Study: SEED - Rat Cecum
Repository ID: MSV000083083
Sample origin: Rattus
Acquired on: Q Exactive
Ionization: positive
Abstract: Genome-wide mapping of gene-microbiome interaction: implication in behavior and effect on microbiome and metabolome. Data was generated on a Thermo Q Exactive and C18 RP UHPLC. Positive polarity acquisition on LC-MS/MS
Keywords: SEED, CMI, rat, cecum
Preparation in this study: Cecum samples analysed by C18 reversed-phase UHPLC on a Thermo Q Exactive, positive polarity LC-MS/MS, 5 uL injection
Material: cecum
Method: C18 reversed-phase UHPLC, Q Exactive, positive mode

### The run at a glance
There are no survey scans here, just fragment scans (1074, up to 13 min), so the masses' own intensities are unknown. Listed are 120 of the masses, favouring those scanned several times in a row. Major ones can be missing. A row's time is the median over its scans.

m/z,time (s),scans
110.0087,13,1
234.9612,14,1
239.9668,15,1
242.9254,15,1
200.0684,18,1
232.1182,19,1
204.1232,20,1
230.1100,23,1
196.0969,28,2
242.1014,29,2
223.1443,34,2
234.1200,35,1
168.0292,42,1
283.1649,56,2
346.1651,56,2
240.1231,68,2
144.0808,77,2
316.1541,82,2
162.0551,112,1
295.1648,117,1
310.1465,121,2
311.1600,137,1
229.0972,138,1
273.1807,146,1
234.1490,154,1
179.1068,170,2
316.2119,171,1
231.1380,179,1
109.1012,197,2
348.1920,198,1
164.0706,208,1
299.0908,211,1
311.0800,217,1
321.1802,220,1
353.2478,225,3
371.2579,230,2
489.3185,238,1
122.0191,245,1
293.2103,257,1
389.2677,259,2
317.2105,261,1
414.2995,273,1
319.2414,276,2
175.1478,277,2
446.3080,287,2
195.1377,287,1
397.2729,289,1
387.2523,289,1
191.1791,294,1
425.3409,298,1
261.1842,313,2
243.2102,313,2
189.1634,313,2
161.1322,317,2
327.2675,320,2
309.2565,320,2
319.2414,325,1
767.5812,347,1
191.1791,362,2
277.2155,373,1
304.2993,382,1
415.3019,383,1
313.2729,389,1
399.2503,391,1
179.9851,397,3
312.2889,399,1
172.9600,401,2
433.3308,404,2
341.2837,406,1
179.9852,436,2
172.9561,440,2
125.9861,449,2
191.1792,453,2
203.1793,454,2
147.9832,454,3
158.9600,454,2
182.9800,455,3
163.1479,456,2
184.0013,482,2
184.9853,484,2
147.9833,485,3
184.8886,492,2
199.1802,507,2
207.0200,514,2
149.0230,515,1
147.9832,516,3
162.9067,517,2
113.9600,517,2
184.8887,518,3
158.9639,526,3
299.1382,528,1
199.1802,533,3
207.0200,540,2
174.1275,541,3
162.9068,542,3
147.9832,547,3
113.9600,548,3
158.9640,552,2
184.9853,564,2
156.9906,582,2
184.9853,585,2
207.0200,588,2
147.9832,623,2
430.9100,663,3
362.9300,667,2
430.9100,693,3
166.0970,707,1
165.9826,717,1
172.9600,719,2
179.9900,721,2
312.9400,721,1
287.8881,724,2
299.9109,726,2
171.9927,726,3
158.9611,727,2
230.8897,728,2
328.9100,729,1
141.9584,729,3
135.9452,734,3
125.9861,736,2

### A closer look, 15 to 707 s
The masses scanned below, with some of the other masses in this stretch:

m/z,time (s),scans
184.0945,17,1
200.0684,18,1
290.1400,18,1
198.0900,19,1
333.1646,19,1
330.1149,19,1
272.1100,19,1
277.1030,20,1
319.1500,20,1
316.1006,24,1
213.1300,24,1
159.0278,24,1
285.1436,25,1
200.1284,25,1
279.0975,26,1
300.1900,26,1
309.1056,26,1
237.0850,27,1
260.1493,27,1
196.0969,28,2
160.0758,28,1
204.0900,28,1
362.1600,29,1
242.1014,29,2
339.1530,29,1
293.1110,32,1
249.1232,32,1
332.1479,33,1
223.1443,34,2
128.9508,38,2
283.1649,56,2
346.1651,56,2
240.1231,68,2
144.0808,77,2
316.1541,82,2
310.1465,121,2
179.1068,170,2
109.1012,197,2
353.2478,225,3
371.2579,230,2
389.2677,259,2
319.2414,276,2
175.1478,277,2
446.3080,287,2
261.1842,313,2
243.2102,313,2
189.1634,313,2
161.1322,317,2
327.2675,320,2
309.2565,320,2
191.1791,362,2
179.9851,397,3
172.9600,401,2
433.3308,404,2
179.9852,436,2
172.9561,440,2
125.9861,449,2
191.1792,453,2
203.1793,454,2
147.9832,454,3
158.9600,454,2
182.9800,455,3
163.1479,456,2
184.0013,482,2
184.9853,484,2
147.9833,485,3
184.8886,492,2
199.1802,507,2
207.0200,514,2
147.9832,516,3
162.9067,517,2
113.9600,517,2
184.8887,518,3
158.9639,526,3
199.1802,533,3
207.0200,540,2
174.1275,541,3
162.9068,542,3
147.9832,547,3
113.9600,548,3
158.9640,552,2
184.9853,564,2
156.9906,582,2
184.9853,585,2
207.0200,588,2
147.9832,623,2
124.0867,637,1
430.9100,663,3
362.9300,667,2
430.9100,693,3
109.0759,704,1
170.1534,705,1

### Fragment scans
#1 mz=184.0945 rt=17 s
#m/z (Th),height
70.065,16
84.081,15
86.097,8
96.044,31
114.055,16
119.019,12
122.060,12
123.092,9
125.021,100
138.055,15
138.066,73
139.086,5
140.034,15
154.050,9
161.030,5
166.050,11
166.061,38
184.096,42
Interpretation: [M+Na]+ of C7H15NO3; best candidate, uncertain: Carnitine, C[N+](C)(C)CC(O)CC(=O)O.
Assigned peaks: 70.065 = C4H8N+ | 84.081 = C5H10N+ | 86.097 = C5H12N+ | 96.044 = C5H6NO+ | 114.055 = C5H8NO2+ | 125.021 = C4H6NaO3+ | 184.096 = C7H15NNaO3+ (precursor)
Structure candidates for C7H16NO3 [M+Na]+, most likely first: Carnitine, C[N+](C)(C)CC(O)CC(=O)O: 54% | something else: 46%

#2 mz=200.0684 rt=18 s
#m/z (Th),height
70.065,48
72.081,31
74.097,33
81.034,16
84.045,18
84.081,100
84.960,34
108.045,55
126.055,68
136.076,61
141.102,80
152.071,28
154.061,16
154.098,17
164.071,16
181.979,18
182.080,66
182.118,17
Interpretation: Comes out with scan 1, and together they fit one molecule, C7H15NO3, as [M+Na]+ there and [M+K]+ here. The ion is then C7H15KNO3+.

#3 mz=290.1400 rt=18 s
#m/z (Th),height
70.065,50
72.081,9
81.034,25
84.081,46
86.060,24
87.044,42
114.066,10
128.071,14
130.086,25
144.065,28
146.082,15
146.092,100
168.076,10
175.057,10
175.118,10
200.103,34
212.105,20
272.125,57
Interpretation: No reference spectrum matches. No formula scored well. Fragments with one fitting formula: 146.082 C6H12NO3+, 144.065 C6H10NO3+, 130.086 C6H12NO2+, 128.071 C6H10NO2+, 87.044 C4H7O2+, 86.060 C4H8NO+, 84.081 C5H10N+, 81.034 C5H5O+, 72.081 C4H10N+, 70.065 C4H8N+.

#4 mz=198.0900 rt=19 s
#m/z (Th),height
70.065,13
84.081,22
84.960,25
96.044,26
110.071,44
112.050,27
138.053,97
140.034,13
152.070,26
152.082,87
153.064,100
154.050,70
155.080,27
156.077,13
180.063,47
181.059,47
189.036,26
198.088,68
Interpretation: Ion C8H12N3O3+, likely [M+H]+ of C8H11N3O3; structure open.

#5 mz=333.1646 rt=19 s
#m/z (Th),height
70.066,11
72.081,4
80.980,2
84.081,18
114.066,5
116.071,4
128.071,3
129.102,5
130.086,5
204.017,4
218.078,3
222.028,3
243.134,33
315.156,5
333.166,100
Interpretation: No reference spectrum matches. Candidate ion formulas, none certain: C14H25N2O7+ 0.87. Top candidate: [M+H]+ of C14H24N2O7. Assuming C14H25N2O7+: fragments: 243.134 C11H19N2O4+, 130.086 C6H12NO2+, 129.102 C6H13N2O+, 128.071 C6H10NO2+, 116.071 C5H10NO2+, 84.081 C5H10N+, 72.081 C4H10N+, 70.066 C4H8N+. Precursor loses C8H13NO5 to 130.086.

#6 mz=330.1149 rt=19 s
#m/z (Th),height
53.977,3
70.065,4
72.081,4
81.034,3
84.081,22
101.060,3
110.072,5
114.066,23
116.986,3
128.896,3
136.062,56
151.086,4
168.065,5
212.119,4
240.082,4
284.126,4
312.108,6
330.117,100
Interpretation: Best ion formula, uncertain: C12H21NNaO8+. This ion alone may not settle the call.

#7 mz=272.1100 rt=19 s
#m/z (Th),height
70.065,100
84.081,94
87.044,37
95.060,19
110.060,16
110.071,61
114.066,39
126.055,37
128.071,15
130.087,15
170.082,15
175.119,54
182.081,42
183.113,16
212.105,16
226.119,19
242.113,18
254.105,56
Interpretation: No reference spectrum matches. No formula scored well. Fragments with one fitting formula: 130.087 C6H12NO2+, 128.071 C6H10NO2+, 114.066 C4H8N3O+, 110.071 C5H8N3+, 110.060 C6H8NO+, 95.060 C5H7N2+, 87.044 C4H7O2+, 84.081 C5H10N+, 70.065 C4H8N+.

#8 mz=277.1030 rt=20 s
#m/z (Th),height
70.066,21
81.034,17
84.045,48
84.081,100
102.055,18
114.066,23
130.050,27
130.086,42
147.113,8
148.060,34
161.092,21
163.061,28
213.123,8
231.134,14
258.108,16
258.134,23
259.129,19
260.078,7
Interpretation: [M+H]+ of C10H16N2O7; best candidate, uncertain: .gamma.-Glutamyl-L-glutamic Acid, NC(CCC(=O)NC(CCC(=O)O)C(=O)O)C(=O)O. Likely class: Carboxylic acids and derivatives.
Assigned peaks: 70.066 = C4H8N+ | 81.034 = C5H5O+ | 84.045 = C4H6NO+ | 84.081 = C5H10N+ | 102.055 = C4H8NO2+ | 130.050 = C5H8NO3+ | 130.086 = C6H12NO2+ | 147.113 = C6H15N2O2+ | 148.060 = C5H10NO4+ | 161.092 = C6H13N2O3+
Structure candidates for C10H16N2O7 [M+H]+, most likely first: .gamma.-Glutamyl-L-glutamic Acid, NC(CCC(=O)NC(CCC(=O)O)C(=O)O)C(=O)O: 53% | Glu-glu, NC(CCC(=O)O)C(=O)NC(CCC(=O)O)C(=O)O: 9% | something else: 38%

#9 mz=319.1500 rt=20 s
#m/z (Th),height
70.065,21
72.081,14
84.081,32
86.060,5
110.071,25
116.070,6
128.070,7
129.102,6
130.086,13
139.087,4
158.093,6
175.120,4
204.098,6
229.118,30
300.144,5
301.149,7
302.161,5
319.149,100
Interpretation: Best ion formula, uncertain: C13H23N2O7+. This spectrum alone may not be enough to confirm it.
Assigned peaks: 70.065 = C4H8N+ | 72.081 = C4H10N+ | 84.081 = C5H10N+ | 86.060 = C4H8NO+ | 116.070 = C5H10NO2+ | 128.070 = C6H10NO2+ | 129.102 = C6H13N2O+ | 130.086 = C6H12NO2+ | 139.087 = C7H11N2O+ | 229.118 = C10H17N2O4+ | 319.149 = C13H23N2O7+ (precursor)

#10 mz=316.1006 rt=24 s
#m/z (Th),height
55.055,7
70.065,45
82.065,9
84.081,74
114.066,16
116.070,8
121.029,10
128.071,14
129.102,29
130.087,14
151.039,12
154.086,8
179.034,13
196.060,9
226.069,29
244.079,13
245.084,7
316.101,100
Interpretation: Likely N-Acetylmuramic Acid, CC(=O)NC1C(O)OC(CO)C(O)C1OC(C)C(=O)O (C11H19NO8, [M+Na]+). Likely class: Organooxygen compounds.
Assigned peaks: 55.055 = C4H7+ | 70.065 = C4H8N+ | 82.065 = C5H8N+ | 84.081 = C5H10N+ | 116.070 = C5H10NO2+ | 121.029 = C7H5O2+ | 128.071 = C6H10NO2+ | 130.087 = C6H12NO2+ | 151.039 = C8H7O3+ | 154.086 = C8H12NO2+ | 179.034 = C9H7O4+ | 196.060 = C9H10NO4+ | 226.069 = C8H13NNaO5+ | 244.079 = C8H15NNaO6+ | 316.101 = C11H19NNaO8+ (precursor)
Structure candidates for C11H19NO8 [M+Na]+, most likely first: N-Acetylmuramic Acid, CC(=O)NC1C(O)OC(CO)C(O)C1OC(C)C(=O)O: 86% | something else: 14%

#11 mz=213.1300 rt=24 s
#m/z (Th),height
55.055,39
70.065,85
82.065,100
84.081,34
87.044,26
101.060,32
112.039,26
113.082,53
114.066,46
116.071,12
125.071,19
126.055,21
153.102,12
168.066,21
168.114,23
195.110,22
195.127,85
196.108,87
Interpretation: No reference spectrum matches. No formula scored well. Fragments with one fitting formula: 55.055 C4H7+.

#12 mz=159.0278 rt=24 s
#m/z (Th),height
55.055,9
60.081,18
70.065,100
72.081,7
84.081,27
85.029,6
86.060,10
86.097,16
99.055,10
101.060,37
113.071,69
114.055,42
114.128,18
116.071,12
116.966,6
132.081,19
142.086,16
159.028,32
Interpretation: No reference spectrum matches. No formula scored well. Fragments with one fitting formula: 85.029 C4H5O2+, 55.055 C4H7+.

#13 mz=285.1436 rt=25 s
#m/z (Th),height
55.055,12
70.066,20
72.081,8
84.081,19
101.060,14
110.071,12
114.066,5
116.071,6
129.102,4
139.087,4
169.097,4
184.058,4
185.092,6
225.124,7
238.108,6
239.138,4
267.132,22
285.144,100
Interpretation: Ion C13H21N2O5+, likely [M+H]+ of C13H20N2O5; structure open.
Assigned peaks: 55.055 = C4H7+ | 70.066 = C4H8N+ | 72.081 = C4H10N+ | 84.081 = C5H10N+ | 101.060 = C5H9O2+ | 116.071 = C5H10NO2+ | 129.102 = C6H13N2O+ | 139.087 = C7H11N2O+ | 169.097 = C8H13N2O2+ | 185.092 = C8H13N2O3+ | 225.124 = C11H17N2O3+ | 239.138 = C12H19N2O3+ | 285.144 = C13H21N2O5+ (precursor)

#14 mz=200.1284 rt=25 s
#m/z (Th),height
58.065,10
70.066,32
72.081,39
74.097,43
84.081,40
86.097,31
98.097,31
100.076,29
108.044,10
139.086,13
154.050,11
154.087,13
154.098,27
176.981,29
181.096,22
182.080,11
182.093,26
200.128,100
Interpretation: Ion C10H18NO3+, likely [M+H]+ of C10H17NO3; structure open.
Assigned peaks: 58.065 = C3H8N+ | 70.066 = C4H8N+ | 72.081 = C4H10N+ | 74.097 = C4H12N+ | 84.081 = C5H10N+ | 86.097 = C5H12N+ | 98.097 = C6H12N+ | 100.076 = C5H10NO+ | 108.044 = C6H6NO+ | 154.087 = C8H12NO2+ | 182.093 = C10H14O3+• | 200.128 = C10H18NO3+ (precursor)

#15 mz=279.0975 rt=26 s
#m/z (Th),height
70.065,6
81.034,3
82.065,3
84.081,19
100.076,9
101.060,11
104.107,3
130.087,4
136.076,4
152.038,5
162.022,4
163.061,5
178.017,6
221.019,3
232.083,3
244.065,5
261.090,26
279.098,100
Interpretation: Best ion formula, uncertain: C13H15N2O5+. This ion alone may not settle the call.
Assigned peaks: 70.065 = C4H8N+ | 81.034 = C5H5O+ | 82.065 = C5H8N+ | 84.081 = C5H10N+ | 100.076 = C5H10NO+ | 101.060 = C5H9O2+ | 136.076 = C8H10NO+ | 221.019 = C9H5N2O5+ | 279.098 = C13H15N2O5+ (precursor)

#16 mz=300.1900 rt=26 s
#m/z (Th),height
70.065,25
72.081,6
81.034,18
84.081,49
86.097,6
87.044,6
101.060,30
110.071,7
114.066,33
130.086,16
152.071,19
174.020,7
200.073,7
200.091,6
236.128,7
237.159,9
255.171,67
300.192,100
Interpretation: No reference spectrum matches. No formula scored well. Fragments with one fitting formula: 152.071 C8H10NO2+, 110.071 C5H8N3+, 101.060 C5H9O2+, 87.044 C4H7O2+, 86.097 C5H12N+, 84.081 C5H10N+, 81.034 C5H5O+, 72.081 C4H10N+, 70.065 C4H8N+.

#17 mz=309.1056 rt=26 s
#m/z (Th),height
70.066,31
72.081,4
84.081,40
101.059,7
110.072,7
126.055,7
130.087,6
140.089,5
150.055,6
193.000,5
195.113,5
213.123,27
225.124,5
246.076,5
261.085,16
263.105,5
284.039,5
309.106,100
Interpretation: Best ion formula, uncertain: C12H18N2NaO6+. This ion alone may not settle the call.
Assigned peaks: 70.066 = C4H8N+ | 72.081 = C4H10N+ | 84.081 = C5H10N+ | 101.059 = C5H9O2+ | 126.055 = C6H8NO2+ | 130.087 = C6H12NO2+ | 150.055 = C8H8NO2+ | 195.113 = C10H15N2O2+ | 213.123 = C10H17N2O3+ | 261.085 = C11H14N2NaO4+ | 309.106 = C12H18N2NaO6+ (precursor)

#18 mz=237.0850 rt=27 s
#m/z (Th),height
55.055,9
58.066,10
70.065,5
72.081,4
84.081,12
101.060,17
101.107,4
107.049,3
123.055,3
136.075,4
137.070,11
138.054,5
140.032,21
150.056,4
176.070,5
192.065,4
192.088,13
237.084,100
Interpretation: Best ion formula, uncertain: C9H14N2NaO4+. Likely class: Carboxylic acids and derivatives.
Assigned peaks: 55.055 = C4H7+ | 58.066 = C3H8N+ | 70.065 = C4H8N+ | 72.081 = C4H10N+ | 84.081 = C5H10N+ | 101.060 = C5H9O2+ | 101.107 = C5H13N2+ | 107.049 = C7H7O+ | 123.055 = C6H7N2O+ | 136.075 = C8H10NO+ | 137.070 = C7H9N2O+ | 138.054 = C7H8NO2+ | 140.032 = C4H7NNaO3+ | 150.056 = C8H8NO2+ | 237.084 = C9H14N2NaO4+ (precursor)

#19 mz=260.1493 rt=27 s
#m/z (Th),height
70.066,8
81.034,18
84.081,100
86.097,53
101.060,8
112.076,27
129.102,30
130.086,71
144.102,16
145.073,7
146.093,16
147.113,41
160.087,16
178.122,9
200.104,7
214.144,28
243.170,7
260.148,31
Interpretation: Best ion formula, uncertain: C12H22NO5+.
Assigned peaks: 70.066 = C4H8N+ | 81.034 = C5H5O+ | 84.081 = C5H10N+ | 86.097 = C5H12N+ | 101.060 = C5H9O2+ | 112.076 = C6H10NO+ | 130.086 = C6H12NO2+ | 144.102 = C7H14NO2+ | 178.122 = C11H16NO+ | 214.144 = C11H20NO3+ | 260.148 = C12H22NO5+ (precursor)

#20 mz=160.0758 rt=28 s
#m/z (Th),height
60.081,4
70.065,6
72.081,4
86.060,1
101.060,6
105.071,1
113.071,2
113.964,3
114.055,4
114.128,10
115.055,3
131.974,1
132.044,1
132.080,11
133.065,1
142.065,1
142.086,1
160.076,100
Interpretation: Ion C10H10NO+, likely [M+H]+ of C10H9NO; structure open.

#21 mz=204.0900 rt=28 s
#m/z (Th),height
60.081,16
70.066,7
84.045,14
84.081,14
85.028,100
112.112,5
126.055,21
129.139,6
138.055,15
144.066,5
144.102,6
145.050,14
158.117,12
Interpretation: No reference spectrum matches. No formula scored well. Fragments with one fitting formula: 138.055 C7H8NO2+, 112.112 C7H14N+, 84.081 C5H10N+, 84.045 C4H6NO+, 70.066 C4H8N+, 60.081 C3H10N+.

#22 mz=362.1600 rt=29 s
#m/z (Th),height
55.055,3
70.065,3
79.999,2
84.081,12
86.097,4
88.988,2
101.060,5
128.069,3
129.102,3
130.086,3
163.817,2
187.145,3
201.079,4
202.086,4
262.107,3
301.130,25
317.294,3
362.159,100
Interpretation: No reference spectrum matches. No formula scored well. Fragments with one fitting formula: 130.086 C6H12NO2+, 129.102 C6H13N2O+, 101.060 C5H9O2+, 86.097 C5H12N+, 84.081 C5H10N+, 70.065 C4H8N+, 55.055 C4H7+.

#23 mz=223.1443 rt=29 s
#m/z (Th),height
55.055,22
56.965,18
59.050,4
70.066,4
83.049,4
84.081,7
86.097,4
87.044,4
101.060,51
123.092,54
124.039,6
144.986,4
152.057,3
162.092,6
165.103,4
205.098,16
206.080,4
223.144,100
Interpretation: Best ion formula, uncertain: C12H19N2O2+.
Assigned peaks: 55.055 = C4H7+ | 59.050 = C3H7O+ | 70.066 = C4H8N+ | 83.049 = C5H7O+ | 84.081 = C5H10N+ | 86.097 = C5H12N+ | 87.044 = C4H7O2+ | 101.060 = C5H9O2+ | 123.092 = C7H11N2+ | 124.039 = C6H6NO2+ | 162.092 = C10H12NO+ | 165.103 = C9H13N2O+ | 223.144 = C12H19N2O2+ (precursor)

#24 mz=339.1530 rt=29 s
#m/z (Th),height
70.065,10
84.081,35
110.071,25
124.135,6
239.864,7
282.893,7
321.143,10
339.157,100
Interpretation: Best ion formula, uncertain: C16H23N2O6+. This scan alone may not settle the call.
Assigned peaks: 70.065 = C4H8N+ | 84.081 = C5H10N+ | 321.143 = C16H21N2O5+ | 339.157 = C16H23N2O6+ (precursor)

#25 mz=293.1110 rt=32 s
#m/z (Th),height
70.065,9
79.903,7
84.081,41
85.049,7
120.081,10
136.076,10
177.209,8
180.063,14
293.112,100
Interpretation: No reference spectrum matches. No formula scored well. Fragments with one fitting formula: 120.081 C8H10N+, 84.081 C5H10N+, 70.065 C4H8N+.

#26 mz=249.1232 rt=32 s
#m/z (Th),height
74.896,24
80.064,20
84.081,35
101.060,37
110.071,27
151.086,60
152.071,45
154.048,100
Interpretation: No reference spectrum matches. No formula scored well. Fragments with one fitting formula: 152.071 C8H10NO2+, 110.071 C5H8N3+, 101.060 C5H9O2+, 84.081 C5H10N+.

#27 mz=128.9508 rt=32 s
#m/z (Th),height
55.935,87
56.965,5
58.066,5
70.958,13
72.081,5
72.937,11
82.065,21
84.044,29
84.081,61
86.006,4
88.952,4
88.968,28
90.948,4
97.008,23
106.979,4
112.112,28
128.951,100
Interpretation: Likely inorganic or metal-containing ion.

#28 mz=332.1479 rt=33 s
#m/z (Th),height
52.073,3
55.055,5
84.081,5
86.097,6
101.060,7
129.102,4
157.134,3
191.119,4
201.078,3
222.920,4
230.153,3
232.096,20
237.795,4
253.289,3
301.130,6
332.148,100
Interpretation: Best ion formula, uncertain: C18H22NO5+. This scan alone may not settle the call.
Assigned peaks: 55.055 = C4H7+ | 84.081 = C5H10N+ | 86.097 = C5H12N+ | 101.060 = C5H9O2+ | 201.078 = C12H11NO2+• | 230.153 = C15H20NO+ | 232.096 = C13H14NO3+ | 301.130 = C17H19NO4+• | 332.148 = C18H22NO5+ (precursor)
Structure candidates for C18H21NO5 [M+H]+, most likely first: Undulatine, COc1c2c(cc3c1OCO3)C13CCN(C2)C1CC(OC)C1OC13: 24% | something else: 76%

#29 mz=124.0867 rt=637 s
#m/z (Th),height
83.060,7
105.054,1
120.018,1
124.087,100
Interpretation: Composition C6H10N3+; not identified further.
Assigned peaks: 83.060 = C4H7N2+ | 124.087 = C6H10N3+ (precursor)

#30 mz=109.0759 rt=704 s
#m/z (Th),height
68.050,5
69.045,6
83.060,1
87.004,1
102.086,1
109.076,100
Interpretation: Composition C6H9N2+; not identified further.
Assigned peaks: 68.050 = C4H6N+ | 69.045 = C3H5N2+ | 83.060 = C4H7N2+ | 109.076 = C6H9N2+ (precursor)

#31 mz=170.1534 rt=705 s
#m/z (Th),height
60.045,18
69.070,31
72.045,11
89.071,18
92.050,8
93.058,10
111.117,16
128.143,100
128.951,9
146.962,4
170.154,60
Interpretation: Composition C10H20NO+; not identified further.
Assigned peaks: 60.045 = C2H6NO+ | 69.070 = C5H9+ | 72.045 = C3H6NO+ | 111.117 = C8H15+ | 128.143 = C8H18N+ | 170.154 = C10H20NO+ (precursor)

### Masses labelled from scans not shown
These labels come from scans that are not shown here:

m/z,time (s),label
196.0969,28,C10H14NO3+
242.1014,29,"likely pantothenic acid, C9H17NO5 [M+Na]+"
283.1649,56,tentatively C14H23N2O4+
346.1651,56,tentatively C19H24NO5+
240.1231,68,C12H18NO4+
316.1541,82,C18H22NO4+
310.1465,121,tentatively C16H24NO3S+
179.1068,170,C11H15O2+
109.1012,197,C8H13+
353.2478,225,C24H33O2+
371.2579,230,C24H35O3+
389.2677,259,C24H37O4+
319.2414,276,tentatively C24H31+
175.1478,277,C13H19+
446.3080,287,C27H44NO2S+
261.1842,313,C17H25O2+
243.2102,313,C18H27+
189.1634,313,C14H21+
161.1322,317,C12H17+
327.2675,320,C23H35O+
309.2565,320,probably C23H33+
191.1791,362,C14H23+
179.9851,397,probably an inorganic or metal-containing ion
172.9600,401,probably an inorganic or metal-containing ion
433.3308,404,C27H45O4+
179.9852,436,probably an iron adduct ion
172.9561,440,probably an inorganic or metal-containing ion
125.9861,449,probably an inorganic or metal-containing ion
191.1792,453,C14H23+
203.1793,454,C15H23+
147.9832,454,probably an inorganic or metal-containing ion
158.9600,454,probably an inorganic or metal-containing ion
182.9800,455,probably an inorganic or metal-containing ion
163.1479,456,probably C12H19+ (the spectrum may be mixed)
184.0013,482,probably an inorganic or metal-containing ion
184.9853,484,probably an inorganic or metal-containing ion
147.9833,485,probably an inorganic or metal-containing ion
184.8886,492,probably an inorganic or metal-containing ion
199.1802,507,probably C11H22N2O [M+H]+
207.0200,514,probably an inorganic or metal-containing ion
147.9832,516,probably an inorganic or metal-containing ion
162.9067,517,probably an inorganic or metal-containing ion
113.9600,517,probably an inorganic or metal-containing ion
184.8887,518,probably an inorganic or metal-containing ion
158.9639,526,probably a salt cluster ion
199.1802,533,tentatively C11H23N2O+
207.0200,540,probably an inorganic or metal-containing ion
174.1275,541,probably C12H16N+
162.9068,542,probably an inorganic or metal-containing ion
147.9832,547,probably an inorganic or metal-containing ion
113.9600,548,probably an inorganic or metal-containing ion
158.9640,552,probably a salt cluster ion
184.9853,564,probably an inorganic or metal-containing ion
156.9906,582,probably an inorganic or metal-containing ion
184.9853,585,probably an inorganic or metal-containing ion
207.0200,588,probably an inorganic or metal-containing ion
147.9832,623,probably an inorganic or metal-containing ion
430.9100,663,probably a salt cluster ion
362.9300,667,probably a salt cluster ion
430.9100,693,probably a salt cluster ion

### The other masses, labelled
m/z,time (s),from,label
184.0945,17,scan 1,"tentatively Carnitine, C7H15NO3 [M+Na]+"
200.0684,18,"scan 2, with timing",probably [M+K]+ of the molecule that gives 184.0945 (tentatively Carnitine)
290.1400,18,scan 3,unassigned
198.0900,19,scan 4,probably C8H11N3O3 [M+H]+
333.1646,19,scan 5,unassigned
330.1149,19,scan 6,tentatively C12H21NNaO8+
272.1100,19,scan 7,unassigned
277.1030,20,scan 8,"tentatively .gamma.-Glutamyl-L-glutamic Acid, C10H16N2O7 [M+H]+"
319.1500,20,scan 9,tentatively C13H23N2O7+
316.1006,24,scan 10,"likely N-Acetylmuramic Acid, C11H19NO8 [M+Na]+"
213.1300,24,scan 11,unassigned
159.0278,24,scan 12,unassigned
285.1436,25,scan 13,probably C13H20N2O5 [M+H]+
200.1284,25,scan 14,probably C10H17NO3 [M+H]+
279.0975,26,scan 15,tentatively C13H15N2O5+
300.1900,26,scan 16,unassigned
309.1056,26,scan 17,tentatively C12H18N2NaO6+
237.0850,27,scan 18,tentatively C9H14N2NaO4+
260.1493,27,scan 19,tentatively C12H22NO5+
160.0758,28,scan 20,probably C10H9NO [M+H]+
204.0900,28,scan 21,unassigned
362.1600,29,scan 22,unassigned
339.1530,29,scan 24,tentatively C16H23N2O6+
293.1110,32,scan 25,unassigned
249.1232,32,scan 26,unassigned
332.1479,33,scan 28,tentatively C18H22NO5+
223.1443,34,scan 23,tentatively C12H19N2O2+
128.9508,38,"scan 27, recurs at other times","probably an inorganic or metal-containing ion (perhaps background, or a peak's tail)"
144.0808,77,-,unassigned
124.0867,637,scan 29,C6H10N3+
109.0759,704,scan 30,C6H9N2+
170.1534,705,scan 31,C10H20NO+

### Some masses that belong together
- At 17 s, 2 masses probably come from one molecule, tentatively Carnitine (C7H15NO3): 184.0945 [M+Na]+ and 200.0684 [M+K]+.